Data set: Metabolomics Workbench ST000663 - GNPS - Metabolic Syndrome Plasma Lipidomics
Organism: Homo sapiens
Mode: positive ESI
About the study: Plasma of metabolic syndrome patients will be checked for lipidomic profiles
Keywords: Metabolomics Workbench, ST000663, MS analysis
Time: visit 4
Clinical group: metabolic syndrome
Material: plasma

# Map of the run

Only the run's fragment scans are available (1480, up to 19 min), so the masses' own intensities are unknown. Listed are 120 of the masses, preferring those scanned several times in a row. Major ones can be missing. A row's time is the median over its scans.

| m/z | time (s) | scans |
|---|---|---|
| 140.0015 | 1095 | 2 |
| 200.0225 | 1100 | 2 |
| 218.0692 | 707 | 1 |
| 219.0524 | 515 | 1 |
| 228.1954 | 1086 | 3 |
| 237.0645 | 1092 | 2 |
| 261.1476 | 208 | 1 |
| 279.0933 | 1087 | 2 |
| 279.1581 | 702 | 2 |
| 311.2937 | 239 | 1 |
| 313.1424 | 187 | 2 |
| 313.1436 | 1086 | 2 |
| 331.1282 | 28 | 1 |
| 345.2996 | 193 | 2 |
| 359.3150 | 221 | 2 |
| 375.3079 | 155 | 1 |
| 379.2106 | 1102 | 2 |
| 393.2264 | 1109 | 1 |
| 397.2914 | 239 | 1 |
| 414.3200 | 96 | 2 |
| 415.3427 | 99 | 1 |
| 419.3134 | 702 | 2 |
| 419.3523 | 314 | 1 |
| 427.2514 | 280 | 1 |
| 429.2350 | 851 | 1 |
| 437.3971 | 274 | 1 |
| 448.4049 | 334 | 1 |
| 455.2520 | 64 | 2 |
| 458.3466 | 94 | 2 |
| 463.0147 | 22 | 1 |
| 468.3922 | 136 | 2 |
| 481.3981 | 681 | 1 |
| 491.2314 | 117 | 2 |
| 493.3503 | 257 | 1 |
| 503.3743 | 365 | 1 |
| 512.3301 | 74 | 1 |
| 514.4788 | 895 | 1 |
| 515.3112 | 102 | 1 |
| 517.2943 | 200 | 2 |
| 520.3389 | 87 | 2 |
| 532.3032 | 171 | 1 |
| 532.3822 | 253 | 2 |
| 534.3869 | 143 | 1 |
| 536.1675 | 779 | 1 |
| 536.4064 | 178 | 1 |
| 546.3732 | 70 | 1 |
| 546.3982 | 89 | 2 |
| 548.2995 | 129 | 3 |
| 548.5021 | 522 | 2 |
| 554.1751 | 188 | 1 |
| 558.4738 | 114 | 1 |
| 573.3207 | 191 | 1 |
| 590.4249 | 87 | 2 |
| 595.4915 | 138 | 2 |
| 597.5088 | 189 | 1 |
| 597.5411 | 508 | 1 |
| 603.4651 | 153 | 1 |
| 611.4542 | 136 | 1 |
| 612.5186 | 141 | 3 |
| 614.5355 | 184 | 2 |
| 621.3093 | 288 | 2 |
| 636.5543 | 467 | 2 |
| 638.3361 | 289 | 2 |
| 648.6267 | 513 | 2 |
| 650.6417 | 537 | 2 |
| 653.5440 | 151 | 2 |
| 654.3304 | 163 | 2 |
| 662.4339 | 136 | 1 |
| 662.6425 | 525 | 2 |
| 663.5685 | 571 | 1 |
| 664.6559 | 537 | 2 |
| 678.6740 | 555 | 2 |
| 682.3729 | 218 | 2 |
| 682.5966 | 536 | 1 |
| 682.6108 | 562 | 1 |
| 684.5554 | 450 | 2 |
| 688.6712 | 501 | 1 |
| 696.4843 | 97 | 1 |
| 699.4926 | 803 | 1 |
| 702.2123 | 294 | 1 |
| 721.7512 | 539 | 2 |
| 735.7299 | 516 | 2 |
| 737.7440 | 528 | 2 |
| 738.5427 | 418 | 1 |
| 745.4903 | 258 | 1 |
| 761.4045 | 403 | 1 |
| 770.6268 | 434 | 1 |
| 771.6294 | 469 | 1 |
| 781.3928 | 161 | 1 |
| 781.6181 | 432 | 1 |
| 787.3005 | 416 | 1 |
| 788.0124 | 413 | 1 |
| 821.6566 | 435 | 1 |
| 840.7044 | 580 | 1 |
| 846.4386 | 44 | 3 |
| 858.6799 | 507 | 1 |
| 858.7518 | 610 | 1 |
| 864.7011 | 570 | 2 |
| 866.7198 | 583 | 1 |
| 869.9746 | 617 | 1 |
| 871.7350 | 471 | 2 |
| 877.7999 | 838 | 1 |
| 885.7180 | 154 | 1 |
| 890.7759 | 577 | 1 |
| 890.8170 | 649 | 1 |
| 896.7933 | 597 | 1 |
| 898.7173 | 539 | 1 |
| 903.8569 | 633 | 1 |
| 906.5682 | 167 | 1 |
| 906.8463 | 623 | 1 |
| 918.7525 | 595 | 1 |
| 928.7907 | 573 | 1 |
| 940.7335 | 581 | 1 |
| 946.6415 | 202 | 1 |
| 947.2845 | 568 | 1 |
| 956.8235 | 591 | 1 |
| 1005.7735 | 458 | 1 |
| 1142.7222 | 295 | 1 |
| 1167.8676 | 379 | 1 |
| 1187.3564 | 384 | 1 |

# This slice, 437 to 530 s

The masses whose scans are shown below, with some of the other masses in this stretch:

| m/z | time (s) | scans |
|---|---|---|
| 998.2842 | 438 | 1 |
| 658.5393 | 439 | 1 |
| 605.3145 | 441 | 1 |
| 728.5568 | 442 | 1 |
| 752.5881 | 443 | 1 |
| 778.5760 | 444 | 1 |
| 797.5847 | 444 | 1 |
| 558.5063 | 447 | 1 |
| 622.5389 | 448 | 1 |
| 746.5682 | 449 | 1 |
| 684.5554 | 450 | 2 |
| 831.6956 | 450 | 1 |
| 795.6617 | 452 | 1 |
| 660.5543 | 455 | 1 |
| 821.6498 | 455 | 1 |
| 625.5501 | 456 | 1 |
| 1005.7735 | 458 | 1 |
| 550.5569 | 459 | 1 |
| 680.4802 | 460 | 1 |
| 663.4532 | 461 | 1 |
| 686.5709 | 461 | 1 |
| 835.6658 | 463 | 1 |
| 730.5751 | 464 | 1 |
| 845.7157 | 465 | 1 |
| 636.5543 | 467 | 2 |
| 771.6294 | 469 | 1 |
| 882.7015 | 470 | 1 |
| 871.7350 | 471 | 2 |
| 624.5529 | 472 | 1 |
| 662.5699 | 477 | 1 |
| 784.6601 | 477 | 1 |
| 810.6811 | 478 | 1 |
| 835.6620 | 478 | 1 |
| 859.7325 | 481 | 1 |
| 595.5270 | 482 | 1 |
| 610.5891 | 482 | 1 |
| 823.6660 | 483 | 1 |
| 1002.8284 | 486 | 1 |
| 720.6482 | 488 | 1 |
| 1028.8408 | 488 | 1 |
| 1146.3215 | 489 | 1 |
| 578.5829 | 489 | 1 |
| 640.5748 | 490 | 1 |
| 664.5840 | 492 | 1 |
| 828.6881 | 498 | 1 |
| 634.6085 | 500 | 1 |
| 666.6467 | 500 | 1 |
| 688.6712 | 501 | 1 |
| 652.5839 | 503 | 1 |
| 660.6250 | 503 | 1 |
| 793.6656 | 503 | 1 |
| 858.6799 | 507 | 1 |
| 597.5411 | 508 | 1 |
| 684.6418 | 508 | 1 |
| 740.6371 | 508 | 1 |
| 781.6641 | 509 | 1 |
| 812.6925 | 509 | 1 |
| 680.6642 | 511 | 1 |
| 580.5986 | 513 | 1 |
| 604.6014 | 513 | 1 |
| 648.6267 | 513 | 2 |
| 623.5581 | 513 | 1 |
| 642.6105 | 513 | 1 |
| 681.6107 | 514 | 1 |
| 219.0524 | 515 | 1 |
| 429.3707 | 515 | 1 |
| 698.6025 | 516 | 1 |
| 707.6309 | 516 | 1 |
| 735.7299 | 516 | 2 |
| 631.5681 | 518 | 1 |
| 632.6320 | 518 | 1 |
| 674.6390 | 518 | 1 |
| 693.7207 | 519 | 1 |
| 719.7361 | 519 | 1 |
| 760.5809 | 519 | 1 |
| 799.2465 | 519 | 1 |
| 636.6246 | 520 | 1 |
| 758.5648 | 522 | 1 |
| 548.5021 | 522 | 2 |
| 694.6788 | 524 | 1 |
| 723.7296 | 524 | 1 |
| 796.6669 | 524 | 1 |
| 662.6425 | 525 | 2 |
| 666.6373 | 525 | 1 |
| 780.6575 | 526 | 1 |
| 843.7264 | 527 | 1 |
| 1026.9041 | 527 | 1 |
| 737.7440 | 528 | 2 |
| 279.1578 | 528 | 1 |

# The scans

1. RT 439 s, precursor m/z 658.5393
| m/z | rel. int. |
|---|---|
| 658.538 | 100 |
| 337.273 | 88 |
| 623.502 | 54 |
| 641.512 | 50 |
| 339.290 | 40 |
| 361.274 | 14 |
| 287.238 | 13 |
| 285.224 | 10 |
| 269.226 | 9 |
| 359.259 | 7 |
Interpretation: [M+NH4]+ of DG 38:6, C41H68O5 (rule-based lipid annotation).
Fragment ions: 658.538 = C41H72NO5+ (precursor); 641.512 = C41H69O5+ (NH3 lost); 623.502 = C41H67O4+ (H2O + NH3 lost); 361.274 = C23H37O3+; 359.259 = C23H35O3+; 339.290 = C21H39O3+; 337.273 = C21H37O3+; 287.238 = C20H31O+; 269.226 = C20H29+

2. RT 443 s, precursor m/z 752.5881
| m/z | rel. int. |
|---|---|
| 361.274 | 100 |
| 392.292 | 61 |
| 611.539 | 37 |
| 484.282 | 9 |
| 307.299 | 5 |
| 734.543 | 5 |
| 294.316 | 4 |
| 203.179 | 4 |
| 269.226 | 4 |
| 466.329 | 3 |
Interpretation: Candidate ion formulas, none certain: C44H83NO6P+ 0.25. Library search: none.

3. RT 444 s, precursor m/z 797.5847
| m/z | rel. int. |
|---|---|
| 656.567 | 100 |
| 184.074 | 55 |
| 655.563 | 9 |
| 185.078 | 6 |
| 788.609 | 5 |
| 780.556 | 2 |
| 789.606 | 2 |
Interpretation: The ion is C45H83NO8P+. Class: Glycerophospholipids. The selected precursor is its M+1 isotope peak.

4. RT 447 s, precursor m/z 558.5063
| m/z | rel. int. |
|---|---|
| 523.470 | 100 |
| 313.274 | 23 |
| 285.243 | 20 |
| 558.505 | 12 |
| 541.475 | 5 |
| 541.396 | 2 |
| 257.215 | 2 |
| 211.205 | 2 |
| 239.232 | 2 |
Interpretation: Fragments are those of a diacylglycerol. Mass fits DG 14:0_16:0, C33H64O5, as [M+NH4]+.
Fragment ions: 558.505 = C33H68NO5+ (precursor); 523.470 = C33H63O4+ (H2O + NH3 lost); 313.274 = C19H37O3+; 285.243 = C17H33O3+

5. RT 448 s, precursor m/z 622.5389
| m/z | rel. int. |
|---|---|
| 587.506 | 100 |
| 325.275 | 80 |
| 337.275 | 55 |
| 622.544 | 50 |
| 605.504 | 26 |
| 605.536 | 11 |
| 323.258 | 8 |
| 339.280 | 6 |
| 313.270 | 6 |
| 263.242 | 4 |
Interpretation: The ion is C38H72NO5+. Class: Glycerolipids.
Fragment ions: 622.544 = C38H72NO5+ (precursor); 605.536 = C38H71NO4+•; 587.506 = C38H67O4+ (H2O + NH3 lost); 337.275 = C21H37O3+; 325.275 = C20H37O3+; 323.258 = C20H35O3+

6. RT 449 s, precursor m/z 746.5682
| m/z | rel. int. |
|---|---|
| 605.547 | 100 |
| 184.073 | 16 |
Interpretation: The ion is C41H81NO8P+. Class: Glycerophospholipids.
Fragment ions: 605.547 = C39H73O4+ (C2H8NO4P lost); 184.073 = C5H15NO4P+

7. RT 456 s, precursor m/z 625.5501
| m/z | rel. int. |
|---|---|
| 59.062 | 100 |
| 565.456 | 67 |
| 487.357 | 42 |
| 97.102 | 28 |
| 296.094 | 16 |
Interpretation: The ion is C37H73N2O5+. Another ion of the same compound would help confirm this.
Fragment ions: 97.102 = C7H13+; 59.062 = C2H7N2+

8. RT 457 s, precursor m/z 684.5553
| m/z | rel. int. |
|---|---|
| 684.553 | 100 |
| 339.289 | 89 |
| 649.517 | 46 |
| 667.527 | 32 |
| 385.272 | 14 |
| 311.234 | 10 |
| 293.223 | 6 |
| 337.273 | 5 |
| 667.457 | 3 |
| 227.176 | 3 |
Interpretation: Lipid: DG 18:1_22:6 (C43H70O5, [M+NH4]+). Double-bond positions are not determined.
Fragment ions: 684.553 = C43H74NO5+ (precursor); 667.527 = C43H71O5+ (NH3 lost); 649.517 = C43H69O4+ (H2O + NH3 lost); 385.272 = C25H37O3+; 339.289 = C21H39O3+; 337.273 = C21H37O3+

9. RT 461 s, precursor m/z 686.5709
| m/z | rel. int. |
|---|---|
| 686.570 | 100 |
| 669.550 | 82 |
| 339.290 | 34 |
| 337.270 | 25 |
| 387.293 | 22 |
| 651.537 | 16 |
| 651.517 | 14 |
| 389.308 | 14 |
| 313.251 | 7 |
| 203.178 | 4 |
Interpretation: [M+NH4]+ of DG 40:6, C43H72O5 (rule-based lipid annotation). Only the total of carbons and double bonds is known.
Fragment ions: 686.570 = C43H76NO5+ (precursor); 669.550 = C43H73O5+ (NH3 lost); 651.537 = C43H71O4+ (H2O + NH3 lost); 389.308 = C25H41O3+; 339.290 = C21H39O3+; 313.251 = C22H33O+

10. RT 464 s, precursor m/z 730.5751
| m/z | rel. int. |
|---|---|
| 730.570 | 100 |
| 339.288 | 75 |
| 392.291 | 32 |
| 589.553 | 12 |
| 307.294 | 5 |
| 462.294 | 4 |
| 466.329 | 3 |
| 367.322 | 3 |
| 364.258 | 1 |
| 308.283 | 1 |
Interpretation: Level 3: C41H80NO7P | [M+H]+ | PE O-36:2 or isomer.
Fragment ions: 730.570 = C41H81NO7P+ (precursor); 466.329 = C23H49NO6P+; 392.291 = C20H43NO4P+; 367.322 = C23H43O3+; 339.288 = C21H39O3+

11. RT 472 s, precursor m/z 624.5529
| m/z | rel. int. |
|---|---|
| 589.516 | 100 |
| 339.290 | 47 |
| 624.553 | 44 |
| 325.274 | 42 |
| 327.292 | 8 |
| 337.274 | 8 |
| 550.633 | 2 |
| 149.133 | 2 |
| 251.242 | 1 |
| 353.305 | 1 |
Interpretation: diacylglycerol; DG 17:1_18:1; C38H70O5; [M+NH4]+.
Fragment ions: 624.553 = C38H74NO5+ (precursor); 589.516 = C38H69O4+ (H2O + NH3 lost); 339.290 = C21H39O3+; 337.274 = C21H37O3+; 325.274 = C20H37O3+

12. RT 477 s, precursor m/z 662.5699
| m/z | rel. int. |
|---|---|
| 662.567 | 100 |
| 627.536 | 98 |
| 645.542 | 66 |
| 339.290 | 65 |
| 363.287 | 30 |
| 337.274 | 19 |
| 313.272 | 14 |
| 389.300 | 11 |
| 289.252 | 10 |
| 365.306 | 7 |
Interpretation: Fragments are those of a diacylglycerol. Mass fits DG 18:1_20:3, C41H72O5, as [M+NH4]+.
Fragment ions: 662.567 = C41H76NO5+ (precursor); 627.536 = C41H71O4+ (H2O + NH3 lost); 365.306 = C23H41O3+; 339.290 = C21H39O3+; 337.274 = C21H37O3+; 313.272 = C19H37O3+; 289.252 = C20H33O+

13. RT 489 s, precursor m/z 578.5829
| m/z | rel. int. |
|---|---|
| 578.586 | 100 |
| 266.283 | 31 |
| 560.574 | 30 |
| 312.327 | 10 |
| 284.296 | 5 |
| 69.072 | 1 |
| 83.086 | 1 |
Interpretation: The ion is C38H76NO2+.
Fragment ions: 578.586 = C38H76NO2+ (precursor); 560.574 = C38H74NO+ (H2O lost); 312.327 = C20H42NO+; 284.296 = C18H38NO+; 266.283 = C18H36N+

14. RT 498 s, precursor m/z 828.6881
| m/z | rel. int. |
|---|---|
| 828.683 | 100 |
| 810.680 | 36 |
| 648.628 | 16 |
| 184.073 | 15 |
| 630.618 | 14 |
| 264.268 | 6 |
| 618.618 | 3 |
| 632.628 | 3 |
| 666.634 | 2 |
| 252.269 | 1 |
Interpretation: Best formula C48H93NO9 as [M+H]+; not identified further.
Fragment ions: 810.680 = C48H92NO8+ (H2O lost); 648.628 = C42H82NO3+ (C6H12O6 lost); 630.618 = C42H80NO2+ (C6H14O7 lost); 618.618 = C41H80NO2+; 264.268 = C18H34N+

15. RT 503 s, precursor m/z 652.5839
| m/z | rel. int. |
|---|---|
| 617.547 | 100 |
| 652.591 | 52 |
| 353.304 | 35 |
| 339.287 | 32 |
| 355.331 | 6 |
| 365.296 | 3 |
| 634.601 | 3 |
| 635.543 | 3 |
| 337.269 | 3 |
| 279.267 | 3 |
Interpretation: diacylglycerol; DG 18:1_19:1; C40H74O5; [M+NH4]+.
Fragment ions: 652.591 = C40H78NO5+ (precursor); 353.304 = C22H41O3+

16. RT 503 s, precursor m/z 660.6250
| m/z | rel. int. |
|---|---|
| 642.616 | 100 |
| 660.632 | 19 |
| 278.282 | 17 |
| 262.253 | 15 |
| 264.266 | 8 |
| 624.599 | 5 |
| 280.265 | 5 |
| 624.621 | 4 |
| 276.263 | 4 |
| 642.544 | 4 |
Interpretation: Ion C43H82NO3+, likely [M+H]+ of C43H81NO3; structure open.
Fragment ions: 660.632 = C43H82NO3+ (precursor); 642.616 = C43H80NO2+ (H2O lost); 280.265 = C18H34NO+; 262.253 = C18H32N+

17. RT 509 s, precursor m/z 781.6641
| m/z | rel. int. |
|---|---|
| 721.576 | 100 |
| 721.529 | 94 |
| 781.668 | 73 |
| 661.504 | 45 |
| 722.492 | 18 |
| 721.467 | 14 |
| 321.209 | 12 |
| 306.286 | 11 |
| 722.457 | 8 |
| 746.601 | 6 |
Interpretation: Best ion formula, uncertain: C46H89N2O7+. Another ion of the same compound would help confirm this.

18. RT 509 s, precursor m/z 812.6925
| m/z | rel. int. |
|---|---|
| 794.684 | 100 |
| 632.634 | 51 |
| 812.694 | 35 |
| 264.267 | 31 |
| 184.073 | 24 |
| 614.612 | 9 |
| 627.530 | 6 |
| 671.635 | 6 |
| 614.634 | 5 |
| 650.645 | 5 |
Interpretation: Lipid: HexCer 18:1;O2/24:0 (C48H93NO8, [M+H]+).
Fragment ions: 812.694 = C48H94NO8+ (precursor); 794.684 = C48H92NO7+ (H2O lost); 671.635 = C45H83O3+; 650.645 = C42H84NO3+ (C6H10O5 lost); 632.634 = C42H82NO2+ (C6H12O6 lost); 614.612 = C38H80NO4+ (C10H14O4 lost); 264.267 = C18H34N+

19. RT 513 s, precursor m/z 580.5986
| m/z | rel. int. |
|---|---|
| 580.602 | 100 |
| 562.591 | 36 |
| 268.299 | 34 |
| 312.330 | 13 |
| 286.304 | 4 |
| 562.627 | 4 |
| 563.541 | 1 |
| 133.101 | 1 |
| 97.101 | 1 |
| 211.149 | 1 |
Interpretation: Ion C38H78NO2+, likely [M+H]+ of C38H77NO2; structure open.
Structure candidates for C38H77NO2 [M+H]+, most likely first: 29% N-[(2S,3R)-3-hydroxyoctadecan-2-yl]icosanamide, CCCCCCCCCCCCCCCCCCCC(=O)NC(C)C(O)CCCCCCCCCCCCCCC; 10% N-(1-hydroxyoctadecan-2-yl)icosanamide, CCCCCCCCCCCCCCCCCCCC(=O)NC(CO)CCCCCCCCCCCCCCCC; 61% something else
Fragment ions: 580.602 = C38H78NO2+ (precursor); 562.591 = C38H76NO+ (H2O lost); 268.299 = C18H38N+

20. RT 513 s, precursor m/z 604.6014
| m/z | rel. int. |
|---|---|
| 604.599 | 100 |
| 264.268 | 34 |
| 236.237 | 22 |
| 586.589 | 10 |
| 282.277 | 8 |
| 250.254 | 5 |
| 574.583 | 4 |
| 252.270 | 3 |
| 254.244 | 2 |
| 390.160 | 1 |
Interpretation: The ion is C40H78NO2+. Class: Sphingolipids.
Fragment ions: 604.599 = C40H78NO2+ (precursor); 586.589 = C40H76NO+ (H2O lost); 264.268 = C18H34N+; 252.270 = C17H34N+; 250.254 = C17H32N+; 236.237 = C16H30N+

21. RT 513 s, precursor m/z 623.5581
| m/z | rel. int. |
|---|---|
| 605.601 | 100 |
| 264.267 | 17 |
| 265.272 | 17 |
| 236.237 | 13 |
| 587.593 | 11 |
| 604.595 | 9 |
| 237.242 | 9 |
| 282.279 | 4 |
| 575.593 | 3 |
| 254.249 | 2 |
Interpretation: The ion is C39H75O5+. Much of the strong signal is not assigned to this ion.

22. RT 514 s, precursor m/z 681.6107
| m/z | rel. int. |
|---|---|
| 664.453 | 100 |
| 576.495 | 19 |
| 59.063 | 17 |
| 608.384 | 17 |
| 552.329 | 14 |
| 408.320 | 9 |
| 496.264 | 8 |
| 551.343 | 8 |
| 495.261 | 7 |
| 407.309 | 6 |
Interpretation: Best ion formula, uncertain: C41H81N2O5+. Another ion of the same compound would help confirm this. Much of the strong signal is not assigned to this ion.

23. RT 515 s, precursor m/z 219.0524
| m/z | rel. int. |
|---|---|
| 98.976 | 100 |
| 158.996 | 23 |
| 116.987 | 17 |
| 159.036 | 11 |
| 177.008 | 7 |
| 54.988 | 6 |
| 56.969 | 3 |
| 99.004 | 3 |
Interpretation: Likely metal adduct ion.

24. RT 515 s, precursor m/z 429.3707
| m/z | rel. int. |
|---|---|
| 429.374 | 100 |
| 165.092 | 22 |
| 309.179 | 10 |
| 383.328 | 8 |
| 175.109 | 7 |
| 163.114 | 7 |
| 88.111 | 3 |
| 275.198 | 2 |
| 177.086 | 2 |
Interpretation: Best ion formula, uncertain: C29H49O2+. This scan alone may not settle the call.

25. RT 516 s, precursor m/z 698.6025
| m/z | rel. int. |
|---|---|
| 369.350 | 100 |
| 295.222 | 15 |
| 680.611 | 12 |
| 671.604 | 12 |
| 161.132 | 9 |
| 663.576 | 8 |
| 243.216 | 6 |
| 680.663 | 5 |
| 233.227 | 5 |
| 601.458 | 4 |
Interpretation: Best ion formula, uncertain: C45H80NO4+. This scan alone may not settle the call.

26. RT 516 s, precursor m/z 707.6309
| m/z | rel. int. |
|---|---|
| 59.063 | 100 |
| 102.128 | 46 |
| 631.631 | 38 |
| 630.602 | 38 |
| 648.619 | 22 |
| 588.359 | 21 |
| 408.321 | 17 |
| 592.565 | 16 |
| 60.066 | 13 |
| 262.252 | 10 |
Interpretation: Best ion formula, uncertain: C43H83N2O5+. Another ion of the same compound would help confirm this.
Fragment ions: 630.602 = C38H80NO5+ (C5H3N lost); 592.565 = C38H74NO3+ (C5H9NO2 lost); 262.252 = C18H32N+; 102.128 = C6H16N+

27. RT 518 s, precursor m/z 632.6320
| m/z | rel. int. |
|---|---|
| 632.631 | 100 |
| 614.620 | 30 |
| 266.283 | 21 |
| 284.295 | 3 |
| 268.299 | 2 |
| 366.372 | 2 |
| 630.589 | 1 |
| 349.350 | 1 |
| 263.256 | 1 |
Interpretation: The ion is C42H82NO2+.

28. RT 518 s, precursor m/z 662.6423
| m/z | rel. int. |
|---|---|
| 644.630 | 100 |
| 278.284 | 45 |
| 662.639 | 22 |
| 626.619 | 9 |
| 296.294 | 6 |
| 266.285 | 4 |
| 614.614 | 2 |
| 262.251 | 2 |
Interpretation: Best ion formula, uncertain: C43H84NO3+. This scan alone may not settle the call.

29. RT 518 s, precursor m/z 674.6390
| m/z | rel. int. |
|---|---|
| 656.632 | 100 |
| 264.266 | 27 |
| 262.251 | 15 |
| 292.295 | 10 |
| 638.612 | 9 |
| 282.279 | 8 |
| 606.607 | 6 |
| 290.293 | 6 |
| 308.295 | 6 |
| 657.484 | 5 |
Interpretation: Mass differences fit H2O to 656.632. Candidate ion formulas, none certain: C42H85NNaO3+ 0.10. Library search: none.

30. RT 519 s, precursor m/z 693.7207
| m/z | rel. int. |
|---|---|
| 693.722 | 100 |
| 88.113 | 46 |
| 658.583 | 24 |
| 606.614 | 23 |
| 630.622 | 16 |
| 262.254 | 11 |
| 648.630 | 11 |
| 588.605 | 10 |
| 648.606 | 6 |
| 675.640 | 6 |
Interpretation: Likely inorganic or metal-containing ion. This scan alone may not settle the call.

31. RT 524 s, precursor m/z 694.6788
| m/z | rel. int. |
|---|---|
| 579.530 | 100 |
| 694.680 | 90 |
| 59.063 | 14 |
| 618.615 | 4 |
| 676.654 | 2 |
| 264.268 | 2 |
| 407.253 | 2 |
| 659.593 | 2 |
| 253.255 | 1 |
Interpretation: Likely inorganic or metal-containing ion.

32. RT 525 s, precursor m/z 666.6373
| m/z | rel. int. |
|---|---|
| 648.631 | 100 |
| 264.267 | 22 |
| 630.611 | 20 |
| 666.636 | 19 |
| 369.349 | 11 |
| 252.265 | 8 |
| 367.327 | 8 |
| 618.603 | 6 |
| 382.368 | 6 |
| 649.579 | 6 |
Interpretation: A weak lead: Cer 42:1;O3, C42H83NO4, [M+H]+. This scan alone may not settle the call.
Fragment ions: 666.636 = C42H84NO4+ (precursor); 648.631 = C42H82NO3+ (H2O lost); 382.368 = C24H48NO2+

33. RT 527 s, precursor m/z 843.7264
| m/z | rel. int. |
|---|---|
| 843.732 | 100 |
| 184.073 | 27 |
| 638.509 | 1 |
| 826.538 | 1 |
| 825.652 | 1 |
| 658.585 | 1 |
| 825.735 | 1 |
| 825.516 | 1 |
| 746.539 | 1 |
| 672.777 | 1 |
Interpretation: Fragments are those of a sphingomyelin. Mass fits SM 44:1;O2, C49H99N2O6P, as [M+H]+.
Fragment ions: 843.732 = C49H100N2O6P+ (precursor); 184.073 = C5H15NO4P+

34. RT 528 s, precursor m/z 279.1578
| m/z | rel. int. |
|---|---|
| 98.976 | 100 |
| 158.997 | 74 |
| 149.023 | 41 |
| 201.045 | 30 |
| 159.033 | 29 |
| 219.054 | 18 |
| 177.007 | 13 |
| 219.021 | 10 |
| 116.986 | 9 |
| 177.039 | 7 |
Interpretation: Probably not a sample metabolite as such: calcium adduct ion, CaC10H27N2O4+.

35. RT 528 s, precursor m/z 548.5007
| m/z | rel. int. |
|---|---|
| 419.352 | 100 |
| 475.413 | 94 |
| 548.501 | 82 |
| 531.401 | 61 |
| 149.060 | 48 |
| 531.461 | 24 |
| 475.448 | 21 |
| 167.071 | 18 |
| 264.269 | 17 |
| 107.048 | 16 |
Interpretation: [M+NH4]+ of C35H62O3; probably Irganox 1076, CCCCCCCCCCCCCCCCCCOC(=O)CCc1cc(C(C)(C)C)c(O)c(C(C)(C)C)c1 or a near isomer. Class: Fatty Acyls.
Structure candidates for C35H62O3 [M+NH4]+, most likely first: 26% Irganox 1076, CCCCCCCCCCCCCCCCCCOC(=O)CCc1cc(C(C)(C)C)c(O)c(C(C)(C)C)c1; 6% octadecyl 3-(2,3-ditert-butyl-4-hydroxyphenyl)propanoate, CCCCCCCCCCCCCCCCCCOC(=O)CCc1ccc(O)c(C(C)(C)C)c1C(C)(C)C; 5% CC(C)CCCCCCCCCCCCCCCOC(=O)CCc1cc(C(C)(C)C)c(O)c(C(C)(C)C)c1; 5% octadecyl 3-(2,6-ditert-butyl-4-hydroxyphenyl)propanoate, CCCCCCCCCCCCCCCCCCOC(=O)CCc1c(C(C)(C)C)cc(O)cc1C(C)(C)C; 4% octadecyl 3-(2,5-ditert-butyl-4-hydroxyphenyl)propanoate, CCCCCCCCCCCCCCCCCCOC(=O)CCc1cc(C(C)(C)C)c(O)cc1C(C)(C)C; 54% something else
Fragment ions: 548.501 = C35H66NO3+ (precursor); 475.413 = C31H55O3+ (C4H11N lost); 419.352 = C27H47O3+ (C8H19N lost); 264.269 = C18H34N+; 167.071 = C9H11O3+; 149.060 = C9H9O2+; 107.048 = C7H7O+

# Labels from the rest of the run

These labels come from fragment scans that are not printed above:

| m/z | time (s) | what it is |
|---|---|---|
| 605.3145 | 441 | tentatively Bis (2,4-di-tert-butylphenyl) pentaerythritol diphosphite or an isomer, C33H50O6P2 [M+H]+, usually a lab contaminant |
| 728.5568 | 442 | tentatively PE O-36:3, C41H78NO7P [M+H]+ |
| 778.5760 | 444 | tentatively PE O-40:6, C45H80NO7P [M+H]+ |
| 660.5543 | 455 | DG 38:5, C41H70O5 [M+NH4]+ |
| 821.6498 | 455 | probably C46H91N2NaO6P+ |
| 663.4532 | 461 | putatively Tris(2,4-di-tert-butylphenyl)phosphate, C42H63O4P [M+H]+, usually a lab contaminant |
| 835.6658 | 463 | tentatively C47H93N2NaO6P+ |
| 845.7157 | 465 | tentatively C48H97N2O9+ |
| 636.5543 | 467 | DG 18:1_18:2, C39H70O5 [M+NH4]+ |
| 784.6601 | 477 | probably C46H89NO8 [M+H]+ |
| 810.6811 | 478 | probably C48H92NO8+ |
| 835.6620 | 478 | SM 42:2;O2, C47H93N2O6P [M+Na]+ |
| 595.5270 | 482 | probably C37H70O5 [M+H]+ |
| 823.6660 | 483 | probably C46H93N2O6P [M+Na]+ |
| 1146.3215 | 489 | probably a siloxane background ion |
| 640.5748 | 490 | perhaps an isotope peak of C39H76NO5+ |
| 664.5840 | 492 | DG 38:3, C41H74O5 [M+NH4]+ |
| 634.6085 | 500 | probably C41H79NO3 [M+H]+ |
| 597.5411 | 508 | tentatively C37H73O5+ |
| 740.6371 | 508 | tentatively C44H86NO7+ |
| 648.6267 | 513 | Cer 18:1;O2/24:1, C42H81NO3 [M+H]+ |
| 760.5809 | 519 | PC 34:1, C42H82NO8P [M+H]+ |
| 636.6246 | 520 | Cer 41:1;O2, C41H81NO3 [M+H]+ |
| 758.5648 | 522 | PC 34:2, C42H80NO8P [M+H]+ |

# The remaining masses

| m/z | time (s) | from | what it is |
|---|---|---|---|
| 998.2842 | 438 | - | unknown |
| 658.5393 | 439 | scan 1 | DG 38:6, C41H68O5 [M+NH4]+ |
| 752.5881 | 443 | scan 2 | unknown |
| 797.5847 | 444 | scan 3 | perhaps an isotope peak of C45H83NO8P+ |
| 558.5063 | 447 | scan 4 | DG 14:0_16:0, C33H64O5 [M+NH4]+ |
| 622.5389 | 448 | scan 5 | C38H72NO5+ |
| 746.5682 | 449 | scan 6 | C41H81NO8P+ |
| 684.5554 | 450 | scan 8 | DG 18:1_22:6, C43H70O5 [M+NH4]+ |
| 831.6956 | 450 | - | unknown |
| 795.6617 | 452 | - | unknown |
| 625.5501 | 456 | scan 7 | probably C37H73N2O5+ |
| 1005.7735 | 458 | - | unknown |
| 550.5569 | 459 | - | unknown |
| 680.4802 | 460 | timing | probably [M+NH4]+ of the molecule that gives 663.4532 (putatively Tris(2,4-di-tert-butylphenyl)phosphate), usually a lab contaminant |
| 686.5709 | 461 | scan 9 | DG 40:6, C43H72O5 [M+NH4]+ |
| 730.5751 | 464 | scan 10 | tentatively PE O-36:2 or an isomer, C41H80NO7P [M+H]+ |
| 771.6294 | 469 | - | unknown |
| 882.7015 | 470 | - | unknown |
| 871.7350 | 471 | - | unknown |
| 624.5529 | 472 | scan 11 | DG 17:1_18:1, C38H70O5 [M+NH4]+ |
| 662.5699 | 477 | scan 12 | DG 18:1_20:3, C41H72O5 [M+NH4]+ |
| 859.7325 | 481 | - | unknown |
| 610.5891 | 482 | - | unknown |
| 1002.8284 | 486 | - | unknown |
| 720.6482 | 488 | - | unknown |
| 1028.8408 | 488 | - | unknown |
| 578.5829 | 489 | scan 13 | C38H76NO2+ |
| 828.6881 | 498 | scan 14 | probably C48H93NO9 [M+H]+ |
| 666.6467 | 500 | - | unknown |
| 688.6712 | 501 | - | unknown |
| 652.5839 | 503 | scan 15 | DG 18:1_19:1, C40H74O5 [M+NH4]+ |
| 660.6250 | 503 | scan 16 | probably C43H81NO3 [M+H]+ |
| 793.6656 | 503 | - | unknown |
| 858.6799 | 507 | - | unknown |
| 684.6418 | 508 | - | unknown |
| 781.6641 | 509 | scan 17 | tentatively C46H89N2O7+ |
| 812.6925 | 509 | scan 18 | HexCer 18:1;O2/24:0, C48H93NO8 [M+H]+ |
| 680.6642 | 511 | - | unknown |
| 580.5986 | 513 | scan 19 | probably C38H77NO2 [M+H]+ |
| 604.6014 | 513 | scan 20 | C40H78NO2+ |
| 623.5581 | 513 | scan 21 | probably C39H75O5+ (the spectrum may be mixed) |
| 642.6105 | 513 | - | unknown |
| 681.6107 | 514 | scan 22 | tentatively C41H81N2O5+ (the spectrum may be mixed) |
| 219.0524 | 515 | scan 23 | probably a metal adduct ion |
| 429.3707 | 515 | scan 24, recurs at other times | tentatively C29H49O2+ (perhaps background, or a peak's tail) |
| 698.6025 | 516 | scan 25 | tentatively C45H80NO4+ |
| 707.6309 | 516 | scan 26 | tentatively C43H83N2O5+ |
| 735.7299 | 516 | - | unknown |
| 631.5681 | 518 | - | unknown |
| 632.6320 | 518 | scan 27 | probably C42H82NO2+ |
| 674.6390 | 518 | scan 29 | unknown |
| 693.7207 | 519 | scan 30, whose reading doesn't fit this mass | unknown |
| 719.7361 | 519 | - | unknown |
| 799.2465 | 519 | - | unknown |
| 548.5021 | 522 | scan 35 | likely Irganox 1076 or an isomer, C35H62O3 [M+NH4]+, usually a lab contaminant |
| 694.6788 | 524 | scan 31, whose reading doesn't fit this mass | unknown |
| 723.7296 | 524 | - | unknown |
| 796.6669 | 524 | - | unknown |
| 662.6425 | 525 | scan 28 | tentatively C43H84NO3+ |
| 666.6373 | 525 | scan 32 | tentatively Cer 42:1;O3, C42H83NO4 [M+H]+ |
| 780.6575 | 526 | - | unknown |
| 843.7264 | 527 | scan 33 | SM 44:1;O2, C49H99N2O6P [M+H]+ |
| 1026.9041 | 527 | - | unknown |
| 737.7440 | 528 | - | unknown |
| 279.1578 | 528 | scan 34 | probably a calcium adduct ion |

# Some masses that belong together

- At 461 s, 2 masses probably come from one molecule, putatively Tris(2,4-di-tert-butylphenyl)phosphate (C42H63O4P), usually a lab contaminant: 663.4532 [M+H]+ and 680.4802 [M+NH4]+.